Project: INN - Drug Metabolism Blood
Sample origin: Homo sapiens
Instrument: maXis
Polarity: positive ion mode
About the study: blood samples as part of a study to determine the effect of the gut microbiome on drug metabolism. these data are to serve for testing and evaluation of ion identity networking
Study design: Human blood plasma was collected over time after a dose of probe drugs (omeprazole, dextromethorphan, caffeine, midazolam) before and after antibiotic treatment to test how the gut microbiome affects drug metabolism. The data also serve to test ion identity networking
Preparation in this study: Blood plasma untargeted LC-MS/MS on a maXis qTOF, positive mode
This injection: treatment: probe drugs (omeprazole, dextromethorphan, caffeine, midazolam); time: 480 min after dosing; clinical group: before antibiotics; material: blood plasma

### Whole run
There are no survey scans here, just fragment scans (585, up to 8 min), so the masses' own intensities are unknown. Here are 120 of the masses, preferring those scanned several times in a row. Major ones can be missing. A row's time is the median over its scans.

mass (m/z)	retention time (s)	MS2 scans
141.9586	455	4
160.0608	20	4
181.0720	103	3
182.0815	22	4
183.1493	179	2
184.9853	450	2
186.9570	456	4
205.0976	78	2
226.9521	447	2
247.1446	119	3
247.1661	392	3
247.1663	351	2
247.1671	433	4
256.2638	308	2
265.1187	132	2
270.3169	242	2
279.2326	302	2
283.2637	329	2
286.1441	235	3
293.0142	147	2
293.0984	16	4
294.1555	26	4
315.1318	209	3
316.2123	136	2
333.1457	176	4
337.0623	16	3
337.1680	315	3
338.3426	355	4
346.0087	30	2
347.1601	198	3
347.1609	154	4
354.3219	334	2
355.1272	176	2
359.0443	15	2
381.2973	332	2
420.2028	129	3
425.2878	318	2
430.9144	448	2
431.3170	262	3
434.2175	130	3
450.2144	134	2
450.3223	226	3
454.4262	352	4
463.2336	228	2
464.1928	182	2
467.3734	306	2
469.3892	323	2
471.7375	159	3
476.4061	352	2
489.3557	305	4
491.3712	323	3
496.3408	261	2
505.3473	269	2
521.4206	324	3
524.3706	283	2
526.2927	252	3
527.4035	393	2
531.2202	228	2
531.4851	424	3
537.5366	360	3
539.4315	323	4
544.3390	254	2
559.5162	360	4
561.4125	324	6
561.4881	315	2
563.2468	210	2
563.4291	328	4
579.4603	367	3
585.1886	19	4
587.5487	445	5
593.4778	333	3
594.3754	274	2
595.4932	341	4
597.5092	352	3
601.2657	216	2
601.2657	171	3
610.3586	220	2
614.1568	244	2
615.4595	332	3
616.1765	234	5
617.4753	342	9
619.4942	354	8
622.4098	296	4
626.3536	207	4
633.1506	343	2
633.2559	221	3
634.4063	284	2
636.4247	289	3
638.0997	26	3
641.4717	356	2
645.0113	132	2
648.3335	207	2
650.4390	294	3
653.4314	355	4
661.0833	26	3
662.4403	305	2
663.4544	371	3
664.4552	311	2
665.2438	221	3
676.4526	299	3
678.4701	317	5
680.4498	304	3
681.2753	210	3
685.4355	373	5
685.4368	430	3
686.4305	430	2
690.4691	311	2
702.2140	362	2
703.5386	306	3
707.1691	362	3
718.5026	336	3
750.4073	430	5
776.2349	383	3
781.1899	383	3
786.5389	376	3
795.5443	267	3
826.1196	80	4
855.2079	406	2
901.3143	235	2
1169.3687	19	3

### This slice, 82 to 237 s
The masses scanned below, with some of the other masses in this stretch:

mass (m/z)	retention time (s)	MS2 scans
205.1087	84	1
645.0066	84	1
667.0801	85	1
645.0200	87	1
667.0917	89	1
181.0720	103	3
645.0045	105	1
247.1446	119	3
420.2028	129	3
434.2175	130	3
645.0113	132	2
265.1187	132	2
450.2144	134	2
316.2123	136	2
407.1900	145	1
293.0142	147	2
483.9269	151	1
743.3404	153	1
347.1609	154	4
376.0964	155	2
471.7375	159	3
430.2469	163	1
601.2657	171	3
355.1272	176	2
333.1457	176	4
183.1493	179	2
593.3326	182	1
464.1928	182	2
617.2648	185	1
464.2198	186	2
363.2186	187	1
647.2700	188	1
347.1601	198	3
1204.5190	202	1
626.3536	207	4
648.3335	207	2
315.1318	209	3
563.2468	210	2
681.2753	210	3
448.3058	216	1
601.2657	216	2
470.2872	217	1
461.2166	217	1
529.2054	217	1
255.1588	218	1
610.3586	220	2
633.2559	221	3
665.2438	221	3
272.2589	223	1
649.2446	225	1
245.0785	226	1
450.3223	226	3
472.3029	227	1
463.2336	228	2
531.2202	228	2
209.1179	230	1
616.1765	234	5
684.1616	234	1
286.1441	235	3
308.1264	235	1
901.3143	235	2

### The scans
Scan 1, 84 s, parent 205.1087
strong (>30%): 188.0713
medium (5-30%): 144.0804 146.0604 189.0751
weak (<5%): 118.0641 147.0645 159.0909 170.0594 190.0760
Formula only (level 4): ion C10H13N4O+; adduct uncertain.
Fragment ions:
  m/z 146.0604 C9H8NO+ (loss of CH5N3)

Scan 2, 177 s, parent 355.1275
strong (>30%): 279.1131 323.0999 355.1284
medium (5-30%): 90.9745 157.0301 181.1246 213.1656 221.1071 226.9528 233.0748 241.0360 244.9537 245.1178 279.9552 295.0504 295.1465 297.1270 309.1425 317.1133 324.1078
Likely formula C17H20N2O5 ([M+Na]+, ion C17H20N2NaO5+). This ion alone may not settle the call.
Fragment ions:
  m/z 245.1178 C15H17O3+ (loss of C2H3N2NaO2)
  m/z 323.0999 C16H16N2NaO4+ (loss of CH4O)
  m/z 355.1284 C17H20N2NaO5+ precursor

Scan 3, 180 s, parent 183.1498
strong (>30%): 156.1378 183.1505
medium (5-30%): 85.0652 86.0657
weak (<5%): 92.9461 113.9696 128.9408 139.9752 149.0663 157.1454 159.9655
Likely formula C10H18N2O ([M+H]+, ion C10H19N2O+).
Fragment ions:
  m/z 85.0652 C5H9O+ (loss of C5H10N2)
  m/z 156.1378 C9H18NO+ (loss of HCN)
  m/z 183.1505 C10H19N2O+ precursor

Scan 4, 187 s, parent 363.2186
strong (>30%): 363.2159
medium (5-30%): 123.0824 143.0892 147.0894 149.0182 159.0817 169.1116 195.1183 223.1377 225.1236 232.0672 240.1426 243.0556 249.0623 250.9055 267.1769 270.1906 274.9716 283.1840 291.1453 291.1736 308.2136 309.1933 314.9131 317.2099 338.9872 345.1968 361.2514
Tentative composition C21H31O5+. This scan alone may not settle the call. Some main peaks are unassigned, so the spectrum may be mixed.

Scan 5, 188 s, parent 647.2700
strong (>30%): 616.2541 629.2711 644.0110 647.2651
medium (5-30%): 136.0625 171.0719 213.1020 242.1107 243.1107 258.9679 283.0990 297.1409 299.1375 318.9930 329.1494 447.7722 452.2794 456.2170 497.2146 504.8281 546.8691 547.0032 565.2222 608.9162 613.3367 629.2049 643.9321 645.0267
No confident match or formula.

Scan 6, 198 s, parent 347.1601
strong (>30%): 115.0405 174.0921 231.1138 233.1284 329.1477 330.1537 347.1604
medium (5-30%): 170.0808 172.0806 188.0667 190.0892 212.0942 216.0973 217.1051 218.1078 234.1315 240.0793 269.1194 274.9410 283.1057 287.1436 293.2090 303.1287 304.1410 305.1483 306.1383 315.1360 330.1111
Tentative composition C18H23N2O5+.
Fragment ions:
  m/z 115.0405 C5H7O3+
  m/z 170.0808 C8H12NO3+ (loss of C10H11NO2)
  m/z 174.0921 C11H12NO+ (loss of C7H11NO4)
  m/z 217.1051 C10H17O5+ (loss of C8H6N2)
  m/z 231.1138 C13H15N2O2+ (loss of C5H8O3)
  m/z 233.1284 C13H17N2O2+ (loss of C5H6O3)
  m/z 269.1194 C17H17O3+ (loss of CH6N2O2)
  m/z 283.1057 C16H15N2O3+
  m/z 305.1483 C16H21N2O4+ (loss of C2H2O)
  m/z 315.1360 C17H19N2O4+ (loss of CH4O)
  m/z 329.1477 C18H21N2O4+ (loss of H2O)
  m/z 347.1604 C18H23N2O5+ precursor

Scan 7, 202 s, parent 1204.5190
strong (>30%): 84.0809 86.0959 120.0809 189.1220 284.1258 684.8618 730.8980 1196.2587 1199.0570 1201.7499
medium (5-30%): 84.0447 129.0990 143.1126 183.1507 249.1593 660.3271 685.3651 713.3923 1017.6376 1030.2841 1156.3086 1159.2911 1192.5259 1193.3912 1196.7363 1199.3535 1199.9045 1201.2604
By mass alone: 86.0959 C5H12N+, 84.0809 C5H10N+.

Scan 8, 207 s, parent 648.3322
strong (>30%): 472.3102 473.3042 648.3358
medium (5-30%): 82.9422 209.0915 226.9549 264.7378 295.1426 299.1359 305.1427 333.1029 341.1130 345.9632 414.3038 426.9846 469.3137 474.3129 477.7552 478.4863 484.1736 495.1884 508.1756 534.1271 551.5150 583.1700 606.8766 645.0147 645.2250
Tentative composition C32H51NNaO11+. This scan alone may not settle the call.
Fragment ions:
  m/z 209.0915 C13H14NaO+
  m/z 299.1359 C11H23O9+
  m/z 414.3038 C26H40NO3+
  m/z 484.1736 C20H31NNaO11+ (loss of C12H20)
  m/z 508.1756 C22H31NNaO11+ (loss of C10H20)
  m/z 648.3358 C32H51NNaO11+ precursor

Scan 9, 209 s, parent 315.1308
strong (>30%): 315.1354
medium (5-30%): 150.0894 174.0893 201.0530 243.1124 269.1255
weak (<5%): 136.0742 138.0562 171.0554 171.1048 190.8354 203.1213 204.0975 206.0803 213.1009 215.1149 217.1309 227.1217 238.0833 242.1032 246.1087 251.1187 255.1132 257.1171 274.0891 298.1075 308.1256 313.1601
Tentative composition C17H19N2O4+. This scan alone may not settle the call.
Fragment ions:
  m/z 136.0742 C8H10NO+ (loss of C9H9NO3)
  m/z 138.0562 C7H8NO2+ (loss of C10H11NO2)
  m/z 171.0554 C10H7N2O+ (loss of C7H12O3)
  m/z 201.0530 C12H9O3+ (loss of C5H10N2O)
  m/z 206.0803 C11H12NO3+ (loss of C6H7NO)
  m/z 213.1009 C13H13N2O+ (loss of C4H6O3)
  m/z 243.1124 C14H15N2O2+ (loss of C3H4O2)
  m/z 251.1187 C16H15N2O+ (loss of CH2O2 + H2O)
  m/z 255.1132 C15H15N2O2+ (loss of C2H4O2)
  m/z 257.1171 C16H17O3+ (loss of CH2N2O)
  m/z 269.1255 C16H17N2O2+ (loss of CH2O2)
  m/z 298.1075 C17H16NO4+ (loss of NH3)
  m/z 315.1354 C17H19N2O4+ precursor

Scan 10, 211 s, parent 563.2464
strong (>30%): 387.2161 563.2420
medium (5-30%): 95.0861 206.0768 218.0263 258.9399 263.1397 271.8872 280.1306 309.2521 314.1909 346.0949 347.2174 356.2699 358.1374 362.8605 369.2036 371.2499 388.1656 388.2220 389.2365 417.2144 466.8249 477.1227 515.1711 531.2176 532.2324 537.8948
Tentative composition C27H40NaO11+.
Fragment ions:
  m/z 95.0861 C7H11+
  m/z 263.1397 C17H20NaO+
  m/z 347.2174 C19H32NaO4+
  m/z 389.2365 C23H33O5+ (loss of C4H7NaO6)
  m/z 531.2176 C26H36NaO10+ (loss of CH4O)
  m/z 563.2420 C27H40NaO11+ precursor

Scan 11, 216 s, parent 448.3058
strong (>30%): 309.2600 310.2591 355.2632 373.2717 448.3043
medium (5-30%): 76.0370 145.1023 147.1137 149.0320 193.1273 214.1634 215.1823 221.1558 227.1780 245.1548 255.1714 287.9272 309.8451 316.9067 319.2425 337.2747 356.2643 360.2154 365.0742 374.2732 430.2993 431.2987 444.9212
Composition C26H42NO5+; not identified further.
Possible structures for C26H41NO5 [M+H]+ (probability):
  7-oxo-glycolithocholate, CC(CCC(=O)NCC(=O)O)C1CCC2C3C(=O)CC4CC(O)CCC4(C)C3CCC12C 6%
  CC(CCC(=O)NCC(=O)O)C1CCC2C3CCC4CC(O)CCC4(C)C3CC(=O)C12C (in silico) 5%
  something else 89%
Fragment ions:
  m/z 145.1023 C11H13+
  m/z 221.1558 C14H21O2+
  m/z 227.1780 C17H23+
  m/z 245.1548 C16H21O2+
  m/z 255.1714 C18H23O+ (loss of C8H19NO4)
  m/z 309.2600 C23H33+ (loss of C3H9NO5)
  m/z 319.2425 C24H31+
  m/z 337.2747 C21H37O3+ (loss of C5H5NO2)
  m/z 355.2632 C24H35O2+ (loss of C2H7NO3)
  m/z 360.2154 C21H30NO4+ (loss of C5H12O)
  m/z 373.2717 C24H37O3+ (loss of C2H5NO2)
  m/z 430.2993 C26H40NO4+ (loss of H2O)
  m/z 448.3043 C26H42NO5+ precursor

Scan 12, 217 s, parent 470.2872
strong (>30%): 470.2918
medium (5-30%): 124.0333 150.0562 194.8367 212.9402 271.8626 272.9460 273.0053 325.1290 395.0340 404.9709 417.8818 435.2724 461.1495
Tentative composition C26H41NNaO5+. This ion alone may not settle the call.

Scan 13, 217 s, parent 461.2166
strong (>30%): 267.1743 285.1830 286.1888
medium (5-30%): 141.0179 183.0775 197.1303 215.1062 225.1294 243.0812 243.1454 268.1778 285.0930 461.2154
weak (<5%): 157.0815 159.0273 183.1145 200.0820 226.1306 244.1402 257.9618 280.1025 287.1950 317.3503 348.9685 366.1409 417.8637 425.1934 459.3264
Tentative composition C25H33O8+. This scan alone may not settle the call.
Fragment ions:
  m/z 141.0179 C6H5O4+
  m/z 159.0273 C6H7O5+
  m/z 197.1303 C15H17+
  m/z 215.1062 C14H15O2+
  m/z 225.1294 C16H17O+
  m/z 243.0812 C18H11O+
  m/z 267.1743 C19H23O+ (loss of C6H10O7)
  m/z 285.1830 C19H25O2+ (loss of C6H8O6)
  m/z 425.1934 C25H29O6+ (loss of 2 H2O)
  m/z 461.2154 C25H33O8+ precursor

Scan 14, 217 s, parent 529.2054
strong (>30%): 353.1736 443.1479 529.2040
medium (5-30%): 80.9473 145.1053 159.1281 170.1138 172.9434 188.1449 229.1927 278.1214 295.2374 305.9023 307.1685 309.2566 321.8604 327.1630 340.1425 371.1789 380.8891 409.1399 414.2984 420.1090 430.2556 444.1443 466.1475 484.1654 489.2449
Tentative composition C26H34NaO10+.

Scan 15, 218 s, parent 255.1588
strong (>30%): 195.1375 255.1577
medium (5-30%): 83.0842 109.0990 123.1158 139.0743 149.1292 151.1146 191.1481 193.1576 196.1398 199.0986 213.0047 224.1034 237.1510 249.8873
Tentative composition C12H24NaO4+. This scan alone may not settle the call.
Fragment ions:
  m/z 83.0842 C6H11+ (loss of C6H13NaO4)
  m/z 193.1576 C11H22NaO+ (loss of CH2O3)
  m/z 255.1577 C12H24NaO4+ precursor

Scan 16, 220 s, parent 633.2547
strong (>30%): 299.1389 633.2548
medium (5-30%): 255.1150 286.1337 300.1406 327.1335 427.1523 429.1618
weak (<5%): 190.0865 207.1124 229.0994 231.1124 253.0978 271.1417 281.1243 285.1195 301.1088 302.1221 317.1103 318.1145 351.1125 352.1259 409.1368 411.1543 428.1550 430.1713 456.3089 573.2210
Tentative composition C33H37N4O9+.
Fragment ions:
  m/z 190.0865 C11H12NO2+
  m/z 207.1124 C11H15N2O2+
  m/z 231.1124 C13H15N2O2+
  m/z 253.0978 C15H13N2O2+
  m/z 286.1337 C19H16N3+
  m/z 299.1389 C17H19N2O3+
  m/z 318.1145 C20H16NO3+
  m/z 573.2210 C32H33N2O8+ (loss of CH4N2O)
  m/z 633.2548 C33H37N4O9+ precursor

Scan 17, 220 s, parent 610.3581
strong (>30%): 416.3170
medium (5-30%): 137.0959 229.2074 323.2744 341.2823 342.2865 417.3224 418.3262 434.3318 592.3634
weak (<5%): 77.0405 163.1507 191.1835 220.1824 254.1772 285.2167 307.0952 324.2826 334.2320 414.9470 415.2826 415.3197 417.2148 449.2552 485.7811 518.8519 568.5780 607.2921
Likely formula C32H51NO10 ([M+H]+, ion C32H52NO10+).
Possible structures for C32H51NO10 [M+H]+ (probability):
  CC(CCC(=O)NCC(=O)O)C1CCC2C3CCC4CC(OC5OC(C(=O)O)C(O)C(O)C5O)CCC4(C)C3CCC12C 31%
  something else 69%
Fragment ions:
  m/z 137.0959 C9H13O+
  m/z 323.2744 C24H35+
  m/z 341.2823 C24H37O+
  m/z 415.2826 C26H39O4+ (loss of C6H13NO6)
  m/z 416.3170 C26H42NO3+ (loss of C6H10O7)

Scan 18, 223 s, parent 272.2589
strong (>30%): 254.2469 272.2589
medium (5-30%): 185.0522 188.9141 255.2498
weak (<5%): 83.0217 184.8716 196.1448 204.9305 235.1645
Likely formula C16H33NO2 ([M+H]+, ion C16H34NO2+).
Possible structures for C16H33NO2 [M+H]+ (probability):
  3-dehydrohexadecasphinganine, CCCCCCCCCCCCCC(=O)C(N)CO 42%
  something else 58%
Fragment ions:
  m/z 254.2469 C16H32NO+ (loss of H2O)
  m/z 272.2589 C16H34NO2+ precursor

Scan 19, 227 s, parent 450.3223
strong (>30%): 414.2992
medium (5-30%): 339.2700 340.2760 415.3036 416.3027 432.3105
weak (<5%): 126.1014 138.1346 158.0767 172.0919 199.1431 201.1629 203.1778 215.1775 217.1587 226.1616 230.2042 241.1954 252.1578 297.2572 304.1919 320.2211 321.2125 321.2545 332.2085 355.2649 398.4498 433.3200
Glycoursodeoxycholic acid, CC(CCC(=O)NCC(=O)O)C1CCC2C3C(O)CC4CC(O)CCC4(C)C3CCC12C or a close isomer (C26H43NO5, [M+H]+).
Fragment ions:
  m/z 203.1778 C15H23+
  m/z 252.1578 C14H22NO3+ (loss of C12H22O2)
  m/z 304.1919 C18H26NO3+ (loss of C8H18O2)
  m/z 321.2545 C24H33+
  m/z 339.2700 C24H35O+
  m/z 414.2992 C26H40NO3+ (loss of 2 H2O)
  m/z 432.3105 C26H42NO4+ (loss of H2O)

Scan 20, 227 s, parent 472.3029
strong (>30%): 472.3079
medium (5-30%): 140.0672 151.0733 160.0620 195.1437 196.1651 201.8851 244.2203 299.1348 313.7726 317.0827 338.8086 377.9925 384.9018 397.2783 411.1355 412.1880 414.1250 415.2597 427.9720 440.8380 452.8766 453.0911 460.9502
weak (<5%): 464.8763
Appears at about the same time as scan 19, and the two masses fit one molecule, C26H43NO5, as [M+H]+ there and [M+Na]+ here. That would make the ion C26H43NNaO5+.

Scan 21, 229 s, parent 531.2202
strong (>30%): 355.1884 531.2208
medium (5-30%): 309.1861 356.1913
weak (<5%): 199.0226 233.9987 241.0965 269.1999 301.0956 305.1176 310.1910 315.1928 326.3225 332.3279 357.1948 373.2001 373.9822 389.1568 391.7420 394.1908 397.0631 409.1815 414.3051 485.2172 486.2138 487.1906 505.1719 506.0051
Likely formula C26H36O10 ([M+Na]+, ion C26H36NaO10+).
Fragment ions:
  m/z 355.1884 C20H28NaO4+ (loss of C6H8O6)
  m/z 485.2172 C25H34NaO8+ (loss of CH2O2)
  m/z 531.2208 C26H36NaO10+ precursor

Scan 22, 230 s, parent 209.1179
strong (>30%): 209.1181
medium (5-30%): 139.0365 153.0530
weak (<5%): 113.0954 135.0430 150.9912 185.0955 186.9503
Likely formula C12H16O3 ([M+H]+, ion C12H17O3+). This scan alone may not settle the call.
Fragment ions:
  m/z 113.0954 C7H13O+ (loss of C5H4O2)
  m/z 135.0430 C8H7O2+ (loss of C4H10O)
  m/z 153.0530 C8H9O3+ (loss of C4H8)
  m/z 209.1181 C12H17O3+ precursor

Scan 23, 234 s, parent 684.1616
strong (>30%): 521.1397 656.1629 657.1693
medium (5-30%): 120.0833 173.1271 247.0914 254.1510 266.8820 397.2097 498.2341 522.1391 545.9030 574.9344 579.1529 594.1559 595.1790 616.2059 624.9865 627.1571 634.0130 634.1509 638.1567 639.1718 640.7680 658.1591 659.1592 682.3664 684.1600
Losses from the precursor: CO to 656.1629, CH2O2 to 638.1567.

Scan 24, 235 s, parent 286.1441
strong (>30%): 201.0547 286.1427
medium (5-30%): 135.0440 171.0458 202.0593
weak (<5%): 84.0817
Level 2: Piperine | C17H19NO3 | [M+H]+ | O=C(C=CC=Cc1ccc2c(c1)OCO2)N1CCCCC1.
Fragment ions:
  m/z 84.0817 C5H10N+ tetrahydropyridinium (piperidine type)
  m/z 135.0440 C8H7O2+ (loss of C9H13NO)
  m/z 171.0458 C11H7O2+ (loss of C6H13NO)
  m/z 201.0547 C12H9O3+ (loss of C5H11N)
  m/z 286.1427 C17H20NO3+ precursor

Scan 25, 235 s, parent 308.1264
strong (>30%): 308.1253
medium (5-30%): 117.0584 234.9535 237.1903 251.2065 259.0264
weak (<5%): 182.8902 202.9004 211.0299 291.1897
Elutes with scan 24, and together they fit one molecule, C17H19NO3, as [M+H]+ there and [M+Na]+ here. So this ion is probably C17H19NNaO3+.

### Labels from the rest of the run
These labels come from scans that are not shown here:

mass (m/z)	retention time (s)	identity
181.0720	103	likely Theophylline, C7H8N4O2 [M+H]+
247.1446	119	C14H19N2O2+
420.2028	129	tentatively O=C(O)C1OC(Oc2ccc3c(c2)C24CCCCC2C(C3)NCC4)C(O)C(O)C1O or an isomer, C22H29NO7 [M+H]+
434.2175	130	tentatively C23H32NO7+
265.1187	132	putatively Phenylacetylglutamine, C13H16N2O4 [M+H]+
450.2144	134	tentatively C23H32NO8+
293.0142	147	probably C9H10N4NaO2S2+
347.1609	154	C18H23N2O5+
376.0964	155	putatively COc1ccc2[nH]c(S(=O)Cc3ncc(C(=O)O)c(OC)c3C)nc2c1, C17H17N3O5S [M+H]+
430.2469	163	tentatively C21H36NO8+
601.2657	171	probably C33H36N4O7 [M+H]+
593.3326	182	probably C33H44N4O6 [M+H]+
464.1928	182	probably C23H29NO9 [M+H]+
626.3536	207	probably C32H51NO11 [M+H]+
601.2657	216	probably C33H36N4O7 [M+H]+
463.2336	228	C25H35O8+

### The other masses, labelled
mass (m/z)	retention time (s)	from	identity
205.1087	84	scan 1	C10H13N4O+
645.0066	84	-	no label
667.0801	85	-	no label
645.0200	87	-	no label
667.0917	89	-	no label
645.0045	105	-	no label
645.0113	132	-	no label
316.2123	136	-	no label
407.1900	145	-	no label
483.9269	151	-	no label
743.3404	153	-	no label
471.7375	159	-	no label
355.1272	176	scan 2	probably C17H20N2O5 [M+Na]+
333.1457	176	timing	probably [M+H]+ of the molecule that gives 355.1272 (C17H20N2O5)
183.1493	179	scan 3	probably C10H18N2O [M+H]+
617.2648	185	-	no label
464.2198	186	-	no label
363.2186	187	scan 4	tentatively C21H31O5+ (the spectrum may be mixed)
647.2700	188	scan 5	no label
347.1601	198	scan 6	tentatively C18H23N2O5+
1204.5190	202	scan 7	no label
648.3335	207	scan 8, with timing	probably [M+Na]+ of the molecule that gives 626.3536 (C32H51NO11)
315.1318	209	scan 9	tentatively C17H19N2O4+
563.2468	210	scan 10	tentatively C27H40NaO11+
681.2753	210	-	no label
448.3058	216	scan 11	C26H42NO5+
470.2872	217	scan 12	tentatively C26H41NNaO5+
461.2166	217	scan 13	tentatively C25H33O8+
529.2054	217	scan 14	tentatively C26H34NaO10+
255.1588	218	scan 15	tentatively C12H24NaO4+
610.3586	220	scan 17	probably C32H51NO10 [M+H]+
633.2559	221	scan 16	tentatively C33H37N4O9+
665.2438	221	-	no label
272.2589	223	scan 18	probably C16H33NO2 [M+H]+
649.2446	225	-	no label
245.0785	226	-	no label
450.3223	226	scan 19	Glycoursodeoxycholic acid or an isomer, C26H43NO5 [M+H]+
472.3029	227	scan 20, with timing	probably [M+Na]+ of the molecule that gives 450.3223 (Glycoursodeoxycholic acid or an isomer)
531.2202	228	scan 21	probably C26H36O10 [M+Na]+
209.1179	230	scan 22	probably C12H16O3 [M+H]+
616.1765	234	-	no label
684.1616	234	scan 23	no label
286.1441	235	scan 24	putatively Piperine, C17H19NO3 [M+H]+
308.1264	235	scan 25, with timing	probably [M+Na]+ of the molecule that gives 286.1441 (putatively Piperine)
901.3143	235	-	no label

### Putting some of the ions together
- At 176 s, 2 masses probably come from one molecule, C17H20N2O5: 355.1272 [M+Na]+ and 333.1457 [M+H]+.
- At 207 s, 2 masses probably come from one molecule, C32H51NO11: 626.3536 [M+H]+ and 648.3335 [M+Na]+.
- At 226 s, 2 masses probably come from one molecule, Glycoursodeoxycholic acid or an isomer (C26H43NO5): 450.3223 [M+H]+ and 472.3029 [M+Na]+.
- At 235 s, 2 masses probably come from one molecule, putatively Piperine (C17H19NO3): 286.1441 [M+H]+ and 308.1264 [M+Na]+.